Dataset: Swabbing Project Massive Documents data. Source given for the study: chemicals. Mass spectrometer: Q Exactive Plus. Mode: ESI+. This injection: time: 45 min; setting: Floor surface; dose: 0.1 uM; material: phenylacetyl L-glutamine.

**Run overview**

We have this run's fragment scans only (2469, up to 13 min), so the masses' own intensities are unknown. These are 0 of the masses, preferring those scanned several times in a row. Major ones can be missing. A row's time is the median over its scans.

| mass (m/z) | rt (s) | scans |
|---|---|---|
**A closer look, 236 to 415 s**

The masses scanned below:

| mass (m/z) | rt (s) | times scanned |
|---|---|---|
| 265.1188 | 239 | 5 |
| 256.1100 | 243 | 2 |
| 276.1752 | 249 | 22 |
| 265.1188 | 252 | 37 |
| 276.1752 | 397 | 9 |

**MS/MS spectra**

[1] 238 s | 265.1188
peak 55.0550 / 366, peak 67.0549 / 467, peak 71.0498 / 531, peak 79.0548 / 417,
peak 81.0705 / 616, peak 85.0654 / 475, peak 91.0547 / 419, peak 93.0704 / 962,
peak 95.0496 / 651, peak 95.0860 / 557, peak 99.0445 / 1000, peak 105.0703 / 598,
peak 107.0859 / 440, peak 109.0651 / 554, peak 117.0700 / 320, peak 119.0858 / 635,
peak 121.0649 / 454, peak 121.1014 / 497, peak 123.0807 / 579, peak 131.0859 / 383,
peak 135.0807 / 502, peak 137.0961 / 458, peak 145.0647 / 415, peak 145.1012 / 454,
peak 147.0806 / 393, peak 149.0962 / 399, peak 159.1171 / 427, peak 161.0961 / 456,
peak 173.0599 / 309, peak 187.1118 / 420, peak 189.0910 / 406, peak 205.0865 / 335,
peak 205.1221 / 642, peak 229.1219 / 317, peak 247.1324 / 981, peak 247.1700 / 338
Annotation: [M+H]+ of C13H16N2O4, probably Phenylacetylglutamine, NC(=O)CCC(NC(=O)Cc1ccccc1)C(=O)O. (p = 0.75). Class: Carboxylic acids and derivatives. A better scan would help confirm this.
Peak assignments:
55.0550 C4H7+
67.0549 C5H7+
71.0498 C4H7O+
79.0548 C6H7+ (*c1ccccc1)
81.0705 C6H9+
85.0654 C5H9O+
91.0547 C7H7+ benzyl/tropylium
93.0704 C7H9+ (*Cc1ccccc1)
95.0496 C6H7O+
95.0860 C7H11+
99.0445 C5H7O2+
105.0703 C8H9+
107.0859 C8H11+
109.0651 C7H9O+
117.0700 C9H9+
119.0858 C9H11+
121.0649 C8H9O+ (*C(=O)Cc1ccccc1)
121.1014 C9H13+
123.0807 C8H11O+
131.0859 C10H11+
135.0807 C9H11O+
137.0961 C9H13O+
145.0647 C10H9O+
145.1012 C11H13+
147.0806 C10H11O+
149.0962 C10H13O+
159.1171 C12H15+
161.0961 C11H13O+
173.0599 C11H9O2+ loss of C2H8N2O2
189.0910 C12H13O2+ loss of CH4N2O2
205.0865 C12H13O3+ loss of CH4N2O
Structure candidates for C13H16N2O4 [M+H]+, most likely first:
Phenylacetylglutamine, NC(=O)CCC(NC(=O)Cc1ccccc1)C(=O)O 0.75
2-amino-5-oxo-5-[(2-phenylacetyl)amino]pentanoic acid, NC(CCC(=O)NC(=O)Cc1ccccc1)C(=O)O 0.03
none of these 0.22

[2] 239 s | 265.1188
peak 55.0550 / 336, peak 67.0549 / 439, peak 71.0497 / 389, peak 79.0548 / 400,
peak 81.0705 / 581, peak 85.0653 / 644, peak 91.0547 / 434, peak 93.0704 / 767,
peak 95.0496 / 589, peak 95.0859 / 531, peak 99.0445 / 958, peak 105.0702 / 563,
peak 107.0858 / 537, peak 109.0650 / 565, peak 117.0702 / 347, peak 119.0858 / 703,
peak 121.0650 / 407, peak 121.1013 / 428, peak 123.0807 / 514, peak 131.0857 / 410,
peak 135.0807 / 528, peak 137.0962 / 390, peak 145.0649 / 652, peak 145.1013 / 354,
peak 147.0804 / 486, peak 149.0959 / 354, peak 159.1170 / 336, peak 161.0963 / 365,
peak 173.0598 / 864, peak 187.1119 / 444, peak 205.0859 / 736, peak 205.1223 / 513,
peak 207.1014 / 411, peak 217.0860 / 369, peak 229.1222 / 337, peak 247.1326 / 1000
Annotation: Best ion formula, uncertain: C13H17N2O4+. (p = 0.60).
Peak assignments:
55.0550 C4H7+
67.0549 C5H7+
71.0497 C4H7O+
79.0548 C6H7+
81.0705 C6H9+
85.0653 C5H9O+
91.0547 C7H7+
93.0704 C7H9+
95.0496 C6H7O+
95.0859 C7H11+
99.0445 C5H7O2+
105.0702 C8H9+
107.0858 C8H11+
109.0650 C7H9O+
117.0702 C9H9+
119.0858 C9H11+
121.0650 C8H9O+
121.1013 C9H13+
123.0807 C8H11O+
131.0857 C10H11+
135.0807 C9H11O+
137.0962 C9H13O+
145.0649 C10H9O+
145.1013 C11H13+
147.0804 C10H11O+
149.0959 C10H13O+
159.1170 C12H15+
161.0963 C11H13O+
173.0598 C11H9O2+ loss of C2H8N2O2
205.0859 C12H13O3+ loss of CH4N2O
207.1014 C12H15O3+ loss of CH2N2O

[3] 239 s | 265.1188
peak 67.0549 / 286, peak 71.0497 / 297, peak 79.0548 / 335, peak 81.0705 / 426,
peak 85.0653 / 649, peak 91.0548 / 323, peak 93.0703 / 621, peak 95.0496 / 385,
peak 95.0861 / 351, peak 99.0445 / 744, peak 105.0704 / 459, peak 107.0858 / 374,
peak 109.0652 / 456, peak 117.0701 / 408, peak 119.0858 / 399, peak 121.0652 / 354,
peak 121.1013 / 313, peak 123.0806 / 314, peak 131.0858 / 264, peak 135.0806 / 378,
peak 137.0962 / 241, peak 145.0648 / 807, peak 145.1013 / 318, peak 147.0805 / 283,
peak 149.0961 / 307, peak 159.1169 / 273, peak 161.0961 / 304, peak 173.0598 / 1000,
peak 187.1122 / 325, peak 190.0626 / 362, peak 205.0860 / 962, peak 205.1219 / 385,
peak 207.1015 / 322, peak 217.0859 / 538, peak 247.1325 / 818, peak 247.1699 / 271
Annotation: Best ion formula, uncertain: C13H17N2O4+. (p = 0.60).
Peak assignments:
67.0549 C5H7+
71.0497 C4H7O+
79.0548 C6H7+
81.0705 C6H9+
85.0653 C5H9O+
91.0548 C7H7+
93.0703 C7H9+
95.0496 C6H7O+
95.0861 C7H11+
99.0445 C5H7O2+
105.0704 C8H9+
107.0858 C8H11+
109.0652 C7H9O+
117.0701 C9H9+
119.0858 C9H11+
121.0652 C8H9O+
121.1013 C9H13+
123.0806 C8H11O+
131.0858 C10H11+
135.0806 C9H11O+
137.0962 C9H13O+
145.0648 C10H9O+
145.1013 C11H13+
147.0805 C10H11O+
149.0961 C10H13O+
159.1169 C12H15+
161.0961 C11H13O+
173.0598 C11H9O2+ loss of C2H8N2O2
190.0626 C11H10O3+•
205.0860 C12H13O3+ loss of CH4N2O
207.1015 C12H15O3+ loss of CH2N2O

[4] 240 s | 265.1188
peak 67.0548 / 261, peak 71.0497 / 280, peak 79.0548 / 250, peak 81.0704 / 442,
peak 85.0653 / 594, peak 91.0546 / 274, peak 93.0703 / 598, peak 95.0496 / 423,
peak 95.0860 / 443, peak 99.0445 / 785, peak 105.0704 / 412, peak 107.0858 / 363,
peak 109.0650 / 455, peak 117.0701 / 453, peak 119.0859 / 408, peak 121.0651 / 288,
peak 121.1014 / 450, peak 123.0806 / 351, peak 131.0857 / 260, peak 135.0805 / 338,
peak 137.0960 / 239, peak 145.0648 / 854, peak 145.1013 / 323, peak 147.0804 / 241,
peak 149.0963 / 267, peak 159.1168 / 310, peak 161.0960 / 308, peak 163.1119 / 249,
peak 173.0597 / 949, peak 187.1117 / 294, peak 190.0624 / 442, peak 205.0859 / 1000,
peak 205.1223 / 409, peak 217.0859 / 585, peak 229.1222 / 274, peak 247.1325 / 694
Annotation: Best ion formula, uncertain: C13H17N2O4+. (p = 0.60).
Peak assignments:
67.0548 C5H7+
71.0497 C4H7O+
79.0548 C6H7+
81.0704 C6H9+
85.0653 C5H9O+
91.0546 C7H7+
93.0703 C7H9+
95.0496 C6H7O+
95.0860 C7H11+
99.0445 C5H7O2+
105.0704 C8H9+
107.0858 C8H11+
109.0650 C7H9O+
117.0701 C9H9+
119.0859 C9H11+
121.0651 C8H9O+
121.1014 C9H13+
123.0806 C8H11O+
131.0857 C10H11+
135.0805 C9H11O+
137.0960 C9H13O+
145.0648 C10H9O+
145.1013 C11H13+
147.0804 C10H11O+
149.0963 C10H13O+
159.1168 C12H15+
161.0960 C11H13O+
163.1119 C11H15O+
173.0597 C11H9O2+ loss of C2H8N2O2
190.0624 C11H10O3+•
205.0859 C12H13O3+ loss of CH4N2O

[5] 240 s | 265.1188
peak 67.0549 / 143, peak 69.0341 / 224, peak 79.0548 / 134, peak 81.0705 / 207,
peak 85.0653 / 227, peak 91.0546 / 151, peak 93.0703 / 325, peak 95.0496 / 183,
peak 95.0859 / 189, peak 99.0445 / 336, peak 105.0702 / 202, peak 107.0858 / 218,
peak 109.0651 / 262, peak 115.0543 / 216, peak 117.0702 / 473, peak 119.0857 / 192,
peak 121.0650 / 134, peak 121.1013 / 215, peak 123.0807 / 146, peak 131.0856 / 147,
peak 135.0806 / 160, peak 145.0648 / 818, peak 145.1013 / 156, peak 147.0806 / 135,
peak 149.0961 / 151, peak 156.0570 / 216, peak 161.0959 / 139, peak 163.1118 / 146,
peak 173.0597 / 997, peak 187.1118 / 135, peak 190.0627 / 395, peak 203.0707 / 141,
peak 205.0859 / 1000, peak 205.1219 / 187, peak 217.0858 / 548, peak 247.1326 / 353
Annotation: Best ion formula, uncertain: C13H17N2O4+. (p = 0.60).
Peak assignments:
67.0549 C5H7+
69.0341 C4H5O+
79.0548 C6H7+
81.0705 C6H9+
85.0653 C5H9O+
91.0546 C7H7+
93.0703 C7H9+
95.0496 C6H7O+
95.0859 C7H11+
99.0445 C5H7O2+
105.0702 C8H9+
107.0858 C8H11+
109.0651 C7H9O+
115.0543 C9H7+
117.0702 C9H9+
119.0857 C9H11+
121.0650 C8H9O+
121.1013 C9H13+
123.0807 C8H11O+
131.0856 C10H11+
135.0806 C9H11O+
145.0648 C10H9O+
145.1013 C11H13+
147.0806 C10H11O+
149.0961 C10H13O+
156.0570 C11H8O+•
161.0959 C11H13O+
163.1118 C11H15O+
173.0597 C11H9O2+ loss of C2H8N2O2
190.0627 C11H10O3+•
203.0707 C12H11O3+ loss of CH6N2O
205.0859 C12H13O3+ loss of CH4N2O

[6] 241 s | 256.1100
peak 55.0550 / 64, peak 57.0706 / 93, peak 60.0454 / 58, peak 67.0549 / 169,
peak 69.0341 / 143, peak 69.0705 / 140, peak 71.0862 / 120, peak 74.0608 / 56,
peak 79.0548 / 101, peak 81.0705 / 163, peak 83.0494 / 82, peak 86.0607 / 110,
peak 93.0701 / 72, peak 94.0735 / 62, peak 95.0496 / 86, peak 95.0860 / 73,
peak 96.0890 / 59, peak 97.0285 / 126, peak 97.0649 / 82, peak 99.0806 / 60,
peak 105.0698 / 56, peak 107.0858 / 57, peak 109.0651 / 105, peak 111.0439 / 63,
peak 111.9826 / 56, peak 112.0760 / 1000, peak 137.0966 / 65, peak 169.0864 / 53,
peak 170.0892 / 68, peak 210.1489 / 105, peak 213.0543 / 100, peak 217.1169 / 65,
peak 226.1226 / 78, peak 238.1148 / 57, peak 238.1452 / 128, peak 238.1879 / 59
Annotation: Small ions: 107.0858 C8H11+, 105.0698 C8H9+, 95.0860 C7H11+, 93.0701 C7H9+, 86.0607 C4H8NO+, 81.0705 C6H9+, 79.0548 C6H7+, 74.0608 C3H8NO+, 71.0862 C5H11+, 69.0705 C5H9+, 69.0341 C4H5O+, 67.0549 C5H7+, 60.0454 C2H6NO+, 57.0706 C4H9+, 55.0550 C4H7+. Tentative formulas, best first: C13H19ClNO2+ 0.16. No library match.

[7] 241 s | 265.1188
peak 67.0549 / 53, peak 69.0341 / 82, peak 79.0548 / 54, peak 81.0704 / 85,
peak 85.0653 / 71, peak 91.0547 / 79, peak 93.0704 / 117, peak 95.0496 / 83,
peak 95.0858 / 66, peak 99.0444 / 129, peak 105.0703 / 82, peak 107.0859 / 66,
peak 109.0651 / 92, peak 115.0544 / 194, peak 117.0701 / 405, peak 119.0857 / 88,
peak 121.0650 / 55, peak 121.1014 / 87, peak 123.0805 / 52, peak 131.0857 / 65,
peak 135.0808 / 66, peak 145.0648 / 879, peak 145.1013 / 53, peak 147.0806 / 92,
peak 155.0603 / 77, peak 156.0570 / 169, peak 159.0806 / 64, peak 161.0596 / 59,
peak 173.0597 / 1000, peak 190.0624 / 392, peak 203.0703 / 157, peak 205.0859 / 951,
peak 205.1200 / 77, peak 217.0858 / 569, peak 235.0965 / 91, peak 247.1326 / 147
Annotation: Likely formula C13H16N2O4 ([M+H]+, ion C13H17N2O4+). (p = 0.74).
Peak assignments:
67.0549 C5H7+
69.0341 C4H5O+
79.0548 C6H7+
81.0704 C6H9+
85.0653 C5H9O+
91.0547 C7H7+
93.0704 C7H9+
95.0496 C6H7O+
95.0858 C7H11+
99.0444 C5H7O2+
105.0703 C8H9+
107.0859 C8H11+
109.0651 C7H9O+
115.0544 C9H7+
117.0701 C9H9+
119.0857 C9H11+
121.0650 C8H9O+
121.1014 C9H13+
123.0805 C8H11O+
131.0857 C10H11+
135.0808 C9H11O+
145.0648 C10H9O+
145.1013 C11H13+
147.0806 C10H11O+
155.0603 C10H7N2+
156.0570 C11H8O+•
159.0806 C11H11O+
161.0596 C10H9O2+
173.0597 C11H9O2+ loss of C2H8N2O2
190.0624 C11H10O3+•
203.0703 C12H11O3+ loss of CH6N2O
205.0859 C12H13O3+ loss of CH4N2O

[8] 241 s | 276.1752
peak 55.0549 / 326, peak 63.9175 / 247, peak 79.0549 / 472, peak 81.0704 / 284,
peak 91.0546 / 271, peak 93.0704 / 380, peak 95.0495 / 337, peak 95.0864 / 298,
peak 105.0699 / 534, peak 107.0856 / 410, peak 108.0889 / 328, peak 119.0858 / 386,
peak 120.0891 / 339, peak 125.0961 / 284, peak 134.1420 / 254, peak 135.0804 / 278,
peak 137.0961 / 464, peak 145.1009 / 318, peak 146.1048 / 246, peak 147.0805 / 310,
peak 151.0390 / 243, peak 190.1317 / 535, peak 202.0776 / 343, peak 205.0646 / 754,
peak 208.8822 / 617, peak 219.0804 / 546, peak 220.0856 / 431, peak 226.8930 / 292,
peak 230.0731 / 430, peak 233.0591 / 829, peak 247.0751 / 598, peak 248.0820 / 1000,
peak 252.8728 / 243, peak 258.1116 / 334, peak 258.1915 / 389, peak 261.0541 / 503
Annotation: Best ion formula, uncertain: C20H22N+. A better scan would help confirm this.

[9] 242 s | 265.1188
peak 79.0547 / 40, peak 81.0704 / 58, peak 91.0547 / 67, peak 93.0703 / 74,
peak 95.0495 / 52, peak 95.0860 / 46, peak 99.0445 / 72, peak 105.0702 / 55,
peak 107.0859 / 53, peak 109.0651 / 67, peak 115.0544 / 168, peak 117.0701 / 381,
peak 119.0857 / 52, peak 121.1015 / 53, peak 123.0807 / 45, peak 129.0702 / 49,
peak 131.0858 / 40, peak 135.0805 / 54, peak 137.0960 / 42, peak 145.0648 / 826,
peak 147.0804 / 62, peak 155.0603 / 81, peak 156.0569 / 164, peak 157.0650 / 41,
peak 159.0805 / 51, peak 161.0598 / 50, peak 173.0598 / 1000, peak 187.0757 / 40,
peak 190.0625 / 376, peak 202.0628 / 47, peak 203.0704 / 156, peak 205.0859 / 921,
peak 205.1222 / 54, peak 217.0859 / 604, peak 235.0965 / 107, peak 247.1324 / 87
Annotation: Likely formula C13H16N2O4 ([M+H]+, ion C13H17N2O4+). (p = 0.75).
Peak assignments:
81.0704 C6H9+
91.0547 C7H7+
93.0703 C7H9+
95.0495 C6H7O+
95.0860 C7H11+
99.0445 C5H7O2+
105.0702 C8H9+
107.0859 C8H11+
109.0651 C7H9O+
115.0544 C9H7+
117.0701 C9H9+
119.0857 C9H11+
121.1015 C9H13+
123.0807 C8H11O+
129.0702 C10H9+
131.0858 C10H11+
135.0805 C9H11O+
137.0960 C9H13O+
145.0648 C10H9O+
147.0804 C10H11O+
155.0603 C10H7N2+
156.0569 C11H8O+•
157.0650 C11H9O+
159.0805 C11H11O+
161.0598 C10H9O2+
173.0598 C11H9O2+ loss of C2H8N2O2
190.0625 C11H10O3+•
203.0704 C12H11O3+ loss of CH6N2O
205.0859 C12H13O3+ loss of CH4N2O

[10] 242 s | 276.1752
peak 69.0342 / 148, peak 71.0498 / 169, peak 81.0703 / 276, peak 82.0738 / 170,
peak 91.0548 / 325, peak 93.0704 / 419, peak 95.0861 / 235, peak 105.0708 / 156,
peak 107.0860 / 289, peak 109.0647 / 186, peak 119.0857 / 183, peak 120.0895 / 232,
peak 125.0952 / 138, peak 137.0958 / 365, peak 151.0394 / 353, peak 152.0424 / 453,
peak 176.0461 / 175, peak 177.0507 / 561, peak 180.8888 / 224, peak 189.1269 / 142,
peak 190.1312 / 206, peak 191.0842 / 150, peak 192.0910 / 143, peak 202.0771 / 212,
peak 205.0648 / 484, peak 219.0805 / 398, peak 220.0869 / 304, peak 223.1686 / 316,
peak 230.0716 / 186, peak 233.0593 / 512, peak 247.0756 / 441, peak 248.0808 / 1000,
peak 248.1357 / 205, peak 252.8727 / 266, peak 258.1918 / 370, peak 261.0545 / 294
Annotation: Best ion formula, uncertain: C20H22N+. A better scan would help confirm this.

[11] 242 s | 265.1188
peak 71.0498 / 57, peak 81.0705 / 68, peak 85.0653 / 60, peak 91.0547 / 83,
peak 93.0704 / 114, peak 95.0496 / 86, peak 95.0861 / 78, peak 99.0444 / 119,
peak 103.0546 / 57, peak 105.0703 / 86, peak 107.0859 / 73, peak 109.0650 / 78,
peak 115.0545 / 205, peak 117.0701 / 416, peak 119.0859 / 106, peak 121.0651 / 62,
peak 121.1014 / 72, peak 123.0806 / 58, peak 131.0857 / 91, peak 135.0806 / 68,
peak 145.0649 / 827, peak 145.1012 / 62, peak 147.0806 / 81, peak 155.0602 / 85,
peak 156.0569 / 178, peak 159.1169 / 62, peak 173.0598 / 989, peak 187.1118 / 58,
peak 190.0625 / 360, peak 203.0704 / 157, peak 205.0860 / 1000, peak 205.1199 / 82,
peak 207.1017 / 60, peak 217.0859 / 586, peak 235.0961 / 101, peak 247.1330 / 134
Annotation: Likely formula C13H16N2O4 ([M+H]+, ion C13H17N2O4+). (p = 0.74).
Peak assignments:
71.0498 C4H7O+
81.0705 C6H9+
85.0653 C5H9O+
91.0547 C7H7+
93.0704 C7H9+
95.0496 C6H7O+
95.0861 C7H11+
99.0444 C5H7O2+
103.0546 C8H7+
105.0703 C8H9+
107.0859 C8H11+
109.0650 C7H9O+
115.0545 C9H7+
117.0701 C9H9+
119.0859 C9H11+
121.0651 C8H9O+
121.1014 C9H13+
123.0806 C8H11O+
131.0857 C10H11+
135.0806 C9H11O+
145.0649 C10H9O+
145.1012 C11H13+
147.0806 C10H11O+
155.0602 C10H7N2+
156.0569 C11H8O+•
159.1169 C12H15+
173.0598 C11H9O2+ loss of C2H8N2O2
190.0625 C11H10O3+•
203.0704 C12H11O3+ loss of CH6N2O
205.0860 C12H13O3+ loss of CH4N2O
207.1017 C12H15O3+ loss of CH2N2O

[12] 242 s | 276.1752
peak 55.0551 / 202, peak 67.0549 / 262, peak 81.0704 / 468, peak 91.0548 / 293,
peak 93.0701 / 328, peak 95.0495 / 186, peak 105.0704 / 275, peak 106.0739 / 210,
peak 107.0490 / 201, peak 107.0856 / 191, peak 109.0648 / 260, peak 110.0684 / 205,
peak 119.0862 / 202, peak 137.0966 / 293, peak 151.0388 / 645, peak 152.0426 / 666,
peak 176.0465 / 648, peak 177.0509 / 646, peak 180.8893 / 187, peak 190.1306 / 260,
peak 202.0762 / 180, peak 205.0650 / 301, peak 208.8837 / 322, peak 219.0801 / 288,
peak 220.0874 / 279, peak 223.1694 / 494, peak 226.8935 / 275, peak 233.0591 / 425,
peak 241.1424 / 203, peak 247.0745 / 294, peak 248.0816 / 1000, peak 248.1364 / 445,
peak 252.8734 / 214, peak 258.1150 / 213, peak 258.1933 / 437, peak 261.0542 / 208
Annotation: Best ion formula, uncertain: C20H22N+. A better scan would help confirm this.

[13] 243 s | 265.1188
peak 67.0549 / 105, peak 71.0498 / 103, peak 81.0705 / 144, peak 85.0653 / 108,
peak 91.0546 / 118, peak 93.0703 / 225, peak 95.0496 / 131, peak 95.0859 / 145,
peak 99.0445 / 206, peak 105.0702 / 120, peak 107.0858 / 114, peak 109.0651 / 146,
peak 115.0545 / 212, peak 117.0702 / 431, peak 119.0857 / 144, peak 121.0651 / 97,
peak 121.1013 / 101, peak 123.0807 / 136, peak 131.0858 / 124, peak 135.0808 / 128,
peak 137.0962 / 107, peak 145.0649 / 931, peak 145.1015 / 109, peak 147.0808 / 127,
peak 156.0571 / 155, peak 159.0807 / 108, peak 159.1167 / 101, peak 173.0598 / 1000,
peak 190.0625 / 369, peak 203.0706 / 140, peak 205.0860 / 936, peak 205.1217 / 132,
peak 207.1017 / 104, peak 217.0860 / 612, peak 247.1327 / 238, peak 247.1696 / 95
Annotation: Best ion formula, uncertain: C13H17N2O4+. (p = 0.60).
Peak assignments:
67.0549 C5H7+
71.0498 C4H7O+
81.0705 C6H9+
85.0653 C5H9O+
91.0546 C7H7+
93.0703 C7H9+
95.0496 C6H7O+
95.0859 C7H11+
99.0445 C5H7O2+
105.0702 C8H9+
107.0858 C8H11+
109.0651 C7H9O+
115.0545 C9H7+
117.0702 C9H9+
119.0857 C9H11+
121.0651 C8H9O+
121.1013 C9H13+
123.0807 C8H11O+
131.0858 C10H11+
135.0808 C9H11O+
137.0962 C9H13O+
145.0649 C10H9O+
145.1015 C11H13+
147.0808 C10H11O+
156.0571 C11H8O+•
159.0807 C11H11O+
159.1167 C12H15+
173.0598 C11H9O2+ loss of C2H8N2O2
190.0625 C11H10O3+•
203.0706 C12H11O3+ loss of CH6N2O
205.0860 C12H13O3+ loss of CH4N2O
207.1017 C12H15O3+ loss of CH2N2O

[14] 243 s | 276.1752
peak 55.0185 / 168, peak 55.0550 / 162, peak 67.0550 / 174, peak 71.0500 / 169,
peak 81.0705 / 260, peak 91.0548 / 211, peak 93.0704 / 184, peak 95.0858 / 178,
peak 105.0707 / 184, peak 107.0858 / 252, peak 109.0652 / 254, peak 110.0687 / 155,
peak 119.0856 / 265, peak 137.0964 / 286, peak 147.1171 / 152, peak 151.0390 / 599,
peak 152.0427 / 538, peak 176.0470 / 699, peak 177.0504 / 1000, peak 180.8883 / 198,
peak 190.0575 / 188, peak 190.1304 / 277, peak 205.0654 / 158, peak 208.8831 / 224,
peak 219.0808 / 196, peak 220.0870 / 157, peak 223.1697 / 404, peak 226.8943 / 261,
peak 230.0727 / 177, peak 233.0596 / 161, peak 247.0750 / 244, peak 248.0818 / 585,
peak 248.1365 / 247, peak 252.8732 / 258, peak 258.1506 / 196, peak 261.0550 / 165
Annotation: Best ion formula, uncertain: C20H22N+. A better scan would help confirm this.

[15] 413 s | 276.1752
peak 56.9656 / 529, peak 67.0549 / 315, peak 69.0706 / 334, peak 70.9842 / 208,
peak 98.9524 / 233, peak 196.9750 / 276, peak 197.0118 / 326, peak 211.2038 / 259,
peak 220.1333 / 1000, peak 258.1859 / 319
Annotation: Best ion formula, uncertain: C20H22N+. A better scan would help confirm this.

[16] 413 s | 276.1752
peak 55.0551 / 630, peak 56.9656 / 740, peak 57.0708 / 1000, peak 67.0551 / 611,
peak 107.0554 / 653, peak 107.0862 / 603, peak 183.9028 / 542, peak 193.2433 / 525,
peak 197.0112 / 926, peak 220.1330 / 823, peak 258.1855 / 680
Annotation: Composition C20H22N+; not identified further. A better scan would help confirm this.

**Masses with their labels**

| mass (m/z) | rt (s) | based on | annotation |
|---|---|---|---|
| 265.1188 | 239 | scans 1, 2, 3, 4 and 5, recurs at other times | likely Phenylacetylglutamine, C13H16N2O4 [M+H]+ (perhaps background, or a peak's tail) |
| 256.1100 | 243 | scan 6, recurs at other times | not assigned (perhaps background, or a peak's tail) |
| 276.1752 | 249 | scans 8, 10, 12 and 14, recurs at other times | tentatively C20H22N+ (perhaps background, or a peak's tail) |
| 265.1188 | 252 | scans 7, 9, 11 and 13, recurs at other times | probably C13H16N2O4 [M+H]+ (perhaps background, or a peak's tail) |
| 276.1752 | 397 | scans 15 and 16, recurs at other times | tentatively C20H22N+ (perhaps background, or a peak's tail) |